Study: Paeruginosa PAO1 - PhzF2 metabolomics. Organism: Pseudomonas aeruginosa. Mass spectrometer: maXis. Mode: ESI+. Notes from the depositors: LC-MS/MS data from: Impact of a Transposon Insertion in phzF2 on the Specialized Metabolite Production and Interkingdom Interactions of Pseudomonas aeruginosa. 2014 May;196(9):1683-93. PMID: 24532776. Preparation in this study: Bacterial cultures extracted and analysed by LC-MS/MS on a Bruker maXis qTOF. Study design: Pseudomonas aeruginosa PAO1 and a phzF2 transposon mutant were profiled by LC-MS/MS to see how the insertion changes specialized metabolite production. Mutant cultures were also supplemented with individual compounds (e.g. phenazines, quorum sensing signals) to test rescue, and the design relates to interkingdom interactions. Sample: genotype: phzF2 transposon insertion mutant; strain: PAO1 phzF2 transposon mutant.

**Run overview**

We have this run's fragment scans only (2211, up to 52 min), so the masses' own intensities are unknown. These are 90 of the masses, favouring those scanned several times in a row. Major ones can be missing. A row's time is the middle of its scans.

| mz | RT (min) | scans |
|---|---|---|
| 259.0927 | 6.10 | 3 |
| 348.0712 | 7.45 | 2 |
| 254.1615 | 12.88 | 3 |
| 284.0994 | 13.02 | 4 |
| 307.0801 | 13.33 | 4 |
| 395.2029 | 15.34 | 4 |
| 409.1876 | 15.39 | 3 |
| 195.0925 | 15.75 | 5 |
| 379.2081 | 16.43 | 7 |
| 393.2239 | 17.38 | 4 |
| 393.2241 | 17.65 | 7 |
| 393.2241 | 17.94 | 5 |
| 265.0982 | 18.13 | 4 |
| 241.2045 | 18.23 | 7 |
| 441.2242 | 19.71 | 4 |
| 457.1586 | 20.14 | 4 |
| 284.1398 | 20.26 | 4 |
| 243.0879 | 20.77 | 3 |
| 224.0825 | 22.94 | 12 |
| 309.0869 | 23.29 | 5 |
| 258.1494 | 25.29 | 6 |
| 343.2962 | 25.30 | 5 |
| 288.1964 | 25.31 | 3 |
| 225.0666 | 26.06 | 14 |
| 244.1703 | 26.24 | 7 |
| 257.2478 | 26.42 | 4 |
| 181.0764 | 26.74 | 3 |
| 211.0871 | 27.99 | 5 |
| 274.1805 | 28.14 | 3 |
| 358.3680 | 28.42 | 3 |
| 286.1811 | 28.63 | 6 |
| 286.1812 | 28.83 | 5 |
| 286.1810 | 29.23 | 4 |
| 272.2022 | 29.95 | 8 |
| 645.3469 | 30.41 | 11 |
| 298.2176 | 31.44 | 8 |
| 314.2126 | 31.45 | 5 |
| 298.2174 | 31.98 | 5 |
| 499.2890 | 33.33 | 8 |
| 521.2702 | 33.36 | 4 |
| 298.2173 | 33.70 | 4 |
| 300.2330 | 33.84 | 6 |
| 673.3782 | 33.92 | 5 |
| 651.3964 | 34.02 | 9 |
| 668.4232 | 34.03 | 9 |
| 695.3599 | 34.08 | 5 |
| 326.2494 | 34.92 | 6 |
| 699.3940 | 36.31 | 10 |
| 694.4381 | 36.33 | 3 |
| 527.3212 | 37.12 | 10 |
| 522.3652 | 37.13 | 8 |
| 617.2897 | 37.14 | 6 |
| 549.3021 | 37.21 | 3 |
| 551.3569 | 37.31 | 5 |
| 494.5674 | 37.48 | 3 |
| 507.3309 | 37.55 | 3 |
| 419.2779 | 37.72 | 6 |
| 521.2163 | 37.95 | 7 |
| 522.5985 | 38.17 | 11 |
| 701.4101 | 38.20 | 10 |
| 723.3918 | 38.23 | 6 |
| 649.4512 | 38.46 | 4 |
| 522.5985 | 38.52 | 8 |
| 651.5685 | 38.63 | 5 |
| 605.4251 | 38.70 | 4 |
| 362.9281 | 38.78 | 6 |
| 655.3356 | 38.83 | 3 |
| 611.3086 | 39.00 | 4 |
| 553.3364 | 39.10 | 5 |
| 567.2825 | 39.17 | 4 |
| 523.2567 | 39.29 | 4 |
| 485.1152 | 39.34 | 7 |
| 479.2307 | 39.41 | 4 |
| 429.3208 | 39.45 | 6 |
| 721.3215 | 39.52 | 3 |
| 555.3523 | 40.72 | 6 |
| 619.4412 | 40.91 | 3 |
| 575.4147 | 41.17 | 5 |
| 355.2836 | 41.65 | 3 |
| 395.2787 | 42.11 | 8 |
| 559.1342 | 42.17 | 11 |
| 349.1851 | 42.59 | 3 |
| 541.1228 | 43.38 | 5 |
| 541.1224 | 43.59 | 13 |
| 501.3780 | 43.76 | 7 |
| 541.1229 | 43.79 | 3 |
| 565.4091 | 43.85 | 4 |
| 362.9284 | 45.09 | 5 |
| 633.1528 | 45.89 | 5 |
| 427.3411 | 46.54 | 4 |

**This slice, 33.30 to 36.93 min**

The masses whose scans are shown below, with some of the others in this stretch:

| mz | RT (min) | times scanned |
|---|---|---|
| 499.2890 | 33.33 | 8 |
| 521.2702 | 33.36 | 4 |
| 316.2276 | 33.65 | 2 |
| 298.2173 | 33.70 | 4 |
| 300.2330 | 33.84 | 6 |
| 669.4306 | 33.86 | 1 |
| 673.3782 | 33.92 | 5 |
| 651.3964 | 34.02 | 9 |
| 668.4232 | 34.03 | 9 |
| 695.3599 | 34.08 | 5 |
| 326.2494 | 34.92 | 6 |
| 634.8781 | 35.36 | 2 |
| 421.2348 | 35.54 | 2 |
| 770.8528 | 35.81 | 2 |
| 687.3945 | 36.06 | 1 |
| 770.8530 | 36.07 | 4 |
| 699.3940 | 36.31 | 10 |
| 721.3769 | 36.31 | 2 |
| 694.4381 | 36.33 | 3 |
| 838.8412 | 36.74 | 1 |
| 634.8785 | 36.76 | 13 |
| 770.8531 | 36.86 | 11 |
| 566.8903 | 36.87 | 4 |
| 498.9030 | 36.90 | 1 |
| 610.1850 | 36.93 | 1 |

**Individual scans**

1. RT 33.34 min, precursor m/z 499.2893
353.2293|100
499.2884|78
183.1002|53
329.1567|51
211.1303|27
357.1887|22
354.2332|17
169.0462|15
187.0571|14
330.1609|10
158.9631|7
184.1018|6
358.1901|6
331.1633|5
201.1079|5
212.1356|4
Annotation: [M+Na]+ of C24H44O9; a weak lead is CCCCCCCC(CC(=O)O)OC(=O)CC(CCCCC)OC1OC(C)C(O)C(O)C1O or something close to it. Likely class: Fatty Acyls.
Peaks: 183.1002 C8H16NaO3+; 187.0571 C6H12NaO5+; 211.1303 C10H20NaO3+; 329.1567 C14H26NaO7+; 353.2293 C18H34NaO5+; 357.1887 C16H30NaO7+; 499.2884 precursor
Chance of each structure for C24H44O9 [M+Na]+: CCCCCCCC(CC(=O)O)OC(=O)CC(CCCCC)OC1OC(C)C(O)C(O)C1O 0.14; CCCCCCCC(CC(=O)OC(CCCCC)CC(=O)O)OC1OC(C)C(O)C(O)C1O (in silico) 0.05; other 0.81

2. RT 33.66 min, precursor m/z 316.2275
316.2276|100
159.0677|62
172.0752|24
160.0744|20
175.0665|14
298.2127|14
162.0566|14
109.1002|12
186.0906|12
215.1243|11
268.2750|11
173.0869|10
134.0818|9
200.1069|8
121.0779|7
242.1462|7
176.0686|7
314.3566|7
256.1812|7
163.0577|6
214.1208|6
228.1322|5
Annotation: Tentative composition C20H30NO2+. This ion alone may not settle the call.

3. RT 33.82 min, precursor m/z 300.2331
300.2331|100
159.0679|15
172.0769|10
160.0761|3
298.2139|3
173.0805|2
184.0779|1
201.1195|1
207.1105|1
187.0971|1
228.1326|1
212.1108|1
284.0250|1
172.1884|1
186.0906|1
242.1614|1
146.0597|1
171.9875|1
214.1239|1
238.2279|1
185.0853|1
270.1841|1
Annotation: Likely formula C20H29NO ([M+H]+, ion C20H30NO+). Likely class: Quinolines and derivatives. A better scan would help confirm this.
Peaks: 146.0597 C9H8NO+; 159.0679 C10H9NO+•; 160.0761 C10H10NO+; 172.0769 C11H10NO+; 186.0906 C12H12NO+; 214.1239 C14H16NO+ (C6H14 lost); 300.2331 precursor
Chance of each structure for C20H29NO [M+H]+: 2-Undecyl-4(1H)-quinolinone, CCCCCCCCCCCc1cc(=O)c2ccccc2[nH]1 0.40; other 0.60

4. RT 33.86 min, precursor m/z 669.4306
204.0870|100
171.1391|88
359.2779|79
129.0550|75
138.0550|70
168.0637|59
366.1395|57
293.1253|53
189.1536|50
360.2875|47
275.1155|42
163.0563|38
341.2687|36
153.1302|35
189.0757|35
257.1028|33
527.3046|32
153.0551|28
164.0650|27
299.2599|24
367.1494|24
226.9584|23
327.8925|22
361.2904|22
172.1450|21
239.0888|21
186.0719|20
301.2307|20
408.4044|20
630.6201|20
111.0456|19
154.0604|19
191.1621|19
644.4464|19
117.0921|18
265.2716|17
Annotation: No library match. Formula: undetermined. By mass alone: 153.0551 C8H9O3+, 138.0550 C7H8NO2+, 129.0550 C6H9O3+.

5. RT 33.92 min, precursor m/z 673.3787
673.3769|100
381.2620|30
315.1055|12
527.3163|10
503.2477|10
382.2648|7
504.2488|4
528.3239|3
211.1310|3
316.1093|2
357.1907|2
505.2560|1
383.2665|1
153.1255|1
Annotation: [M+Na]+ of C32H58O13; a weak lead is Rha-Rha-C10-C10, CCCCCCCC(CC(=O)O)OC(=O)CC(CCCCCCC)OC1OC(C)C(O)C(O)C1OC1OC(C)C(O)C(O)C1O or something close to it.
Peaks: 211.1310 C10H20NaO3+; 315.1055 C12H20NaO8+; 357.1907 C18H29O7+; 381.2620 C20H38NaO5+; 673.3769 precursor

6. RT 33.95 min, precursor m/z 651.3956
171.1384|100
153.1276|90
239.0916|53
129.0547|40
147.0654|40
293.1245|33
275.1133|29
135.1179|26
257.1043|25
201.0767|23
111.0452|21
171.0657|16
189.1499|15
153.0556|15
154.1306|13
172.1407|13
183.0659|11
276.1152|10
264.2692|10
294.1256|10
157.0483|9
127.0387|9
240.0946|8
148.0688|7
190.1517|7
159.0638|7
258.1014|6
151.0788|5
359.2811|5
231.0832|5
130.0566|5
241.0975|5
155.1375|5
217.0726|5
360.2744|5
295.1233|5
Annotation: Likely formula C32H58O13 ([M+H]+, ion C32H59O13+).
Peaks: 127.0387 C6H7O3+; 129.0547 C6H9O3+; 135.1179 C10H15+; 147.0654 C6H11O4+; 153.0556 C8H9O3+; 153.1276 C10H17O+; 171.0657 C8H11O4+; 171.1384 C10H19O2+; 183.0659 C9H11O4+; 201.0767 C9H13O5+; 239.0916 C12H15O5+; 275.1133 C12H19O7+; 293.1245 C12H21O8+; 359.2811 C20H39O5+
Chance of each structure for C32H58O13 [M+H]+: Rha-Rha-C10-C10, CCCCCCCC(CC(=O)O)OC(=O)CC(CCCCCCC)OC1OC(C)C(O)C(O)C1OC1OC(C)C(O)C(O)C1O 0.49; CCCCCCCC(CC(=O)O)OC(=O)CC(CCCCCCC)OC1OC(C)C(O)C(OC2OC(C)C(O)C(O)C2O)C1O 0.08; other 0.43

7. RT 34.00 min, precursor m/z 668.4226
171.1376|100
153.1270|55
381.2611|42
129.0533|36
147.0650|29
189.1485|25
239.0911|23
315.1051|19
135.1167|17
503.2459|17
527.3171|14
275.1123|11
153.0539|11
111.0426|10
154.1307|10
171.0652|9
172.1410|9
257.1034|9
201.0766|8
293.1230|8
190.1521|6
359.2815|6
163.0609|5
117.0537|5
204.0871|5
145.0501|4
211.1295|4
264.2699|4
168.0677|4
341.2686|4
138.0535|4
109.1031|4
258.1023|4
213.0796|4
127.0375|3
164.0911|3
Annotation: Elutes with scan 6, and the two masses fit one molecule, C32H58O13, as [M+H]+ there and [M+NH4]+ here. That would make the ion C32H62NO13+.
Peaks: 135.1167 C10H15+; 145.0501 C6H9O4+; 147.0650 C6H11O4+; 153.0539 C8H9O3+; 153.1270 C10H17O+; 163.0609 C6H11O5+; 171.0652 C8H11O4+; 171.1376 C10H19O2+; 189.1485 C10H21O3+; 201.0766 C9H13O5+; 204.0871 C8H14NO5+; 239.0911 C12H15O5+; 264.2699 C18H34N+; 275.1123 C12H19O7+; 293.1230 C12H21O8+
Chance of each structure for C32H58O13 [M+NH4]+: Rha-Rha-C10-C10, CCCCCCCC(CC(=O)O)OC(=O)CC(CCCCCCC)OC1OC(C)C(O)C(O)C1OC1OC(C)C(O)C(O)C1O 0.47; CCCCCCCC(CC(=O)O)OC(=O)CC(CCCCCCC)OC1OC(C)C(O)C(OC2OC(C)C(O)C(O)C2O)C1O 0.12; other 0.41

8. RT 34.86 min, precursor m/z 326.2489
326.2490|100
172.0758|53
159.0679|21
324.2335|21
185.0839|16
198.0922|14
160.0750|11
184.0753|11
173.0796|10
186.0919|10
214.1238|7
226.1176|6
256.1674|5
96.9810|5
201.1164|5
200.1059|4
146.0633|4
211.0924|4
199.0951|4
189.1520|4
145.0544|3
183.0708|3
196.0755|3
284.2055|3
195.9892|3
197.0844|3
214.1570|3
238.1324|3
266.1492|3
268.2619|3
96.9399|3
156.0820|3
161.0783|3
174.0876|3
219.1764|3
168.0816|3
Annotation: Likely formula C22H31NO ([M+H]+, ion C22H32NO+).
Peaks: 156.0820 C11H10N+; 159.0679 C10H9NO+•; 160.0750 C10H10NO+; 168.0816 C12H10N+; 172.0758 C11H10NO+; 184.0753 C12H10NO+; 185.0839 C12H11NO+•; 186.0919 C12H12NO+; 198.0922 C13H12NO+; 214.1238 C14H16NO+; 326.2490 precursor

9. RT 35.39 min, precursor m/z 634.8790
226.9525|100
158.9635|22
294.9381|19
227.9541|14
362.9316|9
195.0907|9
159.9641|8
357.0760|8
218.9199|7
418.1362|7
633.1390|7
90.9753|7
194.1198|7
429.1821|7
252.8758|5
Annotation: Reads as salt cluster ion.

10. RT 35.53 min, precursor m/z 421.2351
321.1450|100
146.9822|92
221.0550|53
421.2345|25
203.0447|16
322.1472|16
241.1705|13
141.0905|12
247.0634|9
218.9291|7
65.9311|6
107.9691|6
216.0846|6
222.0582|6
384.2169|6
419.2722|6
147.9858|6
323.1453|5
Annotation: Likely formula C18H39O7P ([M+Na]+, ion C18H39NaO7P+). Likely class: Organic phosphoric acids and derivatives.
Peaks: 141.0905 C8H13O2+; 146.9822 C2H5NaO4P+; 203.0447 C6H13NaO4P+; 221.0550 C6H15NaO5P+; 321.1450 C12H27NaO6P+; 421.2345 precursor
Chance of each structure for C18H39O7P [M+Na]+: Tri(butoxyethyl)phosphate, CCCCOCCOP(=O)(OCCOCCCC)OCCOCCCC 0.17; other 0.83

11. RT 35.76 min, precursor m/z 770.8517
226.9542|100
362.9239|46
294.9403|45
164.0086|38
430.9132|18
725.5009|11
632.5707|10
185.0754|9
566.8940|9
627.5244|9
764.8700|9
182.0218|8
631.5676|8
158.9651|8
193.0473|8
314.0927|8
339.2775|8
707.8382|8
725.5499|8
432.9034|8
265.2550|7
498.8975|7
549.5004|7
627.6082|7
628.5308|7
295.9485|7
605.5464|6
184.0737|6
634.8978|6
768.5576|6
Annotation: Reads as salt cluster ion. A better scan would help confirm this.

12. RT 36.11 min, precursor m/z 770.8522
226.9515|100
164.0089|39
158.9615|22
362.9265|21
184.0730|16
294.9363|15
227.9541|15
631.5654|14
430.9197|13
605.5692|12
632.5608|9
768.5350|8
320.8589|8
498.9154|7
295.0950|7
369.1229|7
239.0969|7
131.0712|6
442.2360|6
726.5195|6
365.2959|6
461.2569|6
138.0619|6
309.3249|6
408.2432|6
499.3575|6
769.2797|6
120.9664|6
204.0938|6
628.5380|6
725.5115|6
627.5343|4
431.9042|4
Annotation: Reads as salt cluster ion. A better scan would help confirm this.

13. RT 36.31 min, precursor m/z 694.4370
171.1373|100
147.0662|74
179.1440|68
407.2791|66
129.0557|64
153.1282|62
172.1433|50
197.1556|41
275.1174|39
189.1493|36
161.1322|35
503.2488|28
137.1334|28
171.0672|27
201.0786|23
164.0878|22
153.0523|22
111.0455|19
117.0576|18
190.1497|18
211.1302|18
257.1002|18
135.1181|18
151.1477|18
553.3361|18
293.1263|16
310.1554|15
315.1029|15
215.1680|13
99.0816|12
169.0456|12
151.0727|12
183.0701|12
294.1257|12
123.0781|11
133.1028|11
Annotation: Composition C34H64NO13+; not identified further. A better scan would help confirm this.
Peaks: 129.0557 C6H9O3+; 137.1334 C10H17+; 147.0662 C6H11O4+; 151.1477 C11H19+; 153.1282 C10H17O+; 161.1322 C12H17+; 171.0672 C11H9NO+•; 171.1373 C10H19O2+; 179.1440 C12H19O+; 189.1493 C10H21O3+; 201.0786 C12H11NO2+•; 215.1680 C15H21N+•; 293.1263 C15H19NO5+•; 294.1257 C19H18O3+•; 315.1029 C21H15O3+

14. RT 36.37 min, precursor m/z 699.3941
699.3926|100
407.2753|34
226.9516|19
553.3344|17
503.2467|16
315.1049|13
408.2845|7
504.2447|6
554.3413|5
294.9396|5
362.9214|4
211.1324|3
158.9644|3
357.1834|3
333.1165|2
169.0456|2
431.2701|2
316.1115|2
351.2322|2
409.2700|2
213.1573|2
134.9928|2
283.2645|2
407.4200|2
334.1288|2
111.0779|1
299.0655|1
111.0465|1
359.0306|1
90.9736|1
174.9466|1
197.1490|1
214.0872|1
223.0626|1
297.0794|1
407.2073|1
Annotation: Likely formula C34H60O13 ([M+Na]+, ion C34H60NaO13+).

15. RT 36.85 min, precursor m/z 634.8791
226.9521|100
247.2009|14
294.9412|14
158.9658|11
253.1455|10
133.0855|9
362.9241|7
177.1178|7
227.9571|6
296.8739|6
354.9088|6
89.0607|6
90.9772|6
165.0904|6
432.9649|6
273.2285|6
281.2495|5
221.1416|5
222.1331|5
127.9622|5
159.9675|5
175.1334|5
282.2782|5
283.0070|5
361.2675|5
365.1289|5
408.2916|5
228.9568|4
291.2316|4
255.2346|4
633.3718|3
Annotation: Reads as salt cluster ion. A better scan would help confirm this.

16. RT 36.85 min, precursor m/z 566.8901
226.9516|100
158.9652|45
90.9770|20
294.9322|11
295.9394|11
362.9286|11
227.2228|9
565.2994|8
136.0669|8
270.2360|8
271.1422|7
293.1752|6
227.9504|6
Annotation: Reads as salt cluster ion.

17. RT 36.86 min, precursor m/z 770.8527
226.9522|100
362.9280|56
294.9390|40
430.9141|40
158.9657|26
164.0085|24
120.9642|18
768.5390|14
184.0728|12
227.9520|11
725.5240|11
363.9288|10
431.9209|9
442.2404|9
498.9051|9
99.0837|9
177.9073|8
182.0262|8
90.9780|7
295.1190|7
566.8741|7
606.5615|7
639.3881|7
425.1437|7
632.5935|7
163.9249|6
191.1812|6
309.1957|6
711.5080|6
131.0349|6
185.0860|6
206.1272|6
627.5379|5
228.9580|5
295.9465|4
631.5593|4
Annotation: Reads as salt cluster ion. A better scan would help confirm this.

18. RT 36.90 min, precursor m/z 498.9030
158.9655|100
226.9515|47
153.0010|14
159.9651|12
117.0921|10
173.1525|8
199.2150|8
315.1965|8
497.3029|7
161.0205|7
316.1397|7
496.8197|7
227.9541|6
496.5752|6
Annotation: Reads as salt cluster ion.

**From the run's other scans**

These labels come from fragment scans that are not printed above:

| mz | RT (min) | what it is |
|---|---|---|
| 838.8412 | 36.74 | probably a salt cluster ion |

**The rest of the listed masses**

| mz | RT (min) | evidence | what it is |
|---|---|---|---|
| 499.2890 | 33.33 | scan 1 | tentatively CCCCCCCC(CC(=O)O)OC(=O)CC(CCCCC)OC1OC(C)C(O)C(O)C1O or an isomer, C24H44O9 [M+Na]+ |
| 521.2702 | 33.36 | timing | probably [M+2Na-H]+ of the molecule that gives 499.2890 (C24H44O9) |
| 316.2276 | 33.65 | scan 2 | tentatively C20H30NO2+ |
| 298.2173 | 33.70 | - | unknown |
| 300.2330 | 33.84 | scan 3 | probably C20H29NO [M+H]+ |
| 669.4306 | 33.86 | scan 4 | unknown |
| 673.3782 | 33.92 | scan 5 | tentatively Rha-Rha-C10-C10 or an isomer, C32H58O13 [M+Na]+ |
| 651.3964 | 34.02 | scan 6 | probably C32H58O13 [M+H]+ |
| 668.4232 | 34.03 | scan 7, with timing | probably [M+NH4]+ of the molecule that gives 651.3964 (C32H58O13) |
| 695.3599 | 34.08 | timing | probably [M+2Na-H]+ of the molecule that gives 651.3964 (C32H58O13) |
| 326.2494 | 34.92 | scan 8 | probably C22H31NO [M+H]+ |
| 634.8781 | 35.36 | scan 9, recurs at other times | probably a salt cluster ion (perhaps background, or a peak's tail) |
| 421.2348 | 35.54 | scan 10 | probably C18H39O7P [M+Na]+ |
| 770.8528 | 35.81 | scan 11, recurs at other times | probably a salt cluster ion (perhaps background, or a peak's tail) |
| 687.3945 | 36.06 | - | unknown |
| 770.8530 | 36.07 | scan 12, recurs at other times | probably a salt cluster ion (perhaps background, or a peak's tail) |
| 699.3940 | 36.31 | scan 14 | probably C34H60O13 [M+Na]+ |
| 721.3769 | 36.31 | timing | probably [M+2Na-H]+ of the molecule that gives 699.3940 (C34H60O13) |
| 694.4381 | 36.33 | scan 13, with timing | probably [M+NH4]+ of the molecule that gives 699.3940 (C34H60O13) |
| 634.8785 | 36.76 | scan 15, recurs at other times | probably a salt cluster ion (perhaps background, or a peak's tail) |
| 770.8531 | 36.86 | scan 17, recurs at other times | probably a salt cluster ion (perhaps background, or a peak's tail) |
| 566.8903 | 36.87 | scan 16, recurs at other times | probably a salt cluster ion (perhaps background, or a peak's tail) |
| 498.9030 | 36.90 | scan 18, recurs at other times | probably a salt cluster ion (perhaps background, or a peak's tail) |
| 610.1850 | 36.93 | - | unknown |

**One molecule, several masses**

- At 33.33 min, 2 masses probably come from one molecule, tentatively CCCCCCCC(CC(=O)O)OC(=O)CC(CCCCC)OC1OC(C)C(O)C(O)C1O or an isomer (C24H44O9): 499.2890 [M+Na]+ and 521.2702 [M+2Na-H]+.
- At 34.02 min, 3 masses probably come from one molecule, C32H58O13: 651.3964 [M+H]+, 668.4232 [M+NH4]+ and 695.3599 [M+2Na-H]+.
- At 36.31 min, 3 masses probably come from one molecule, C34H60O13: 699.3940 [M+Na]+, 694.4381 [M+NH4]+ and 721.3769 [M+2Na-H]+.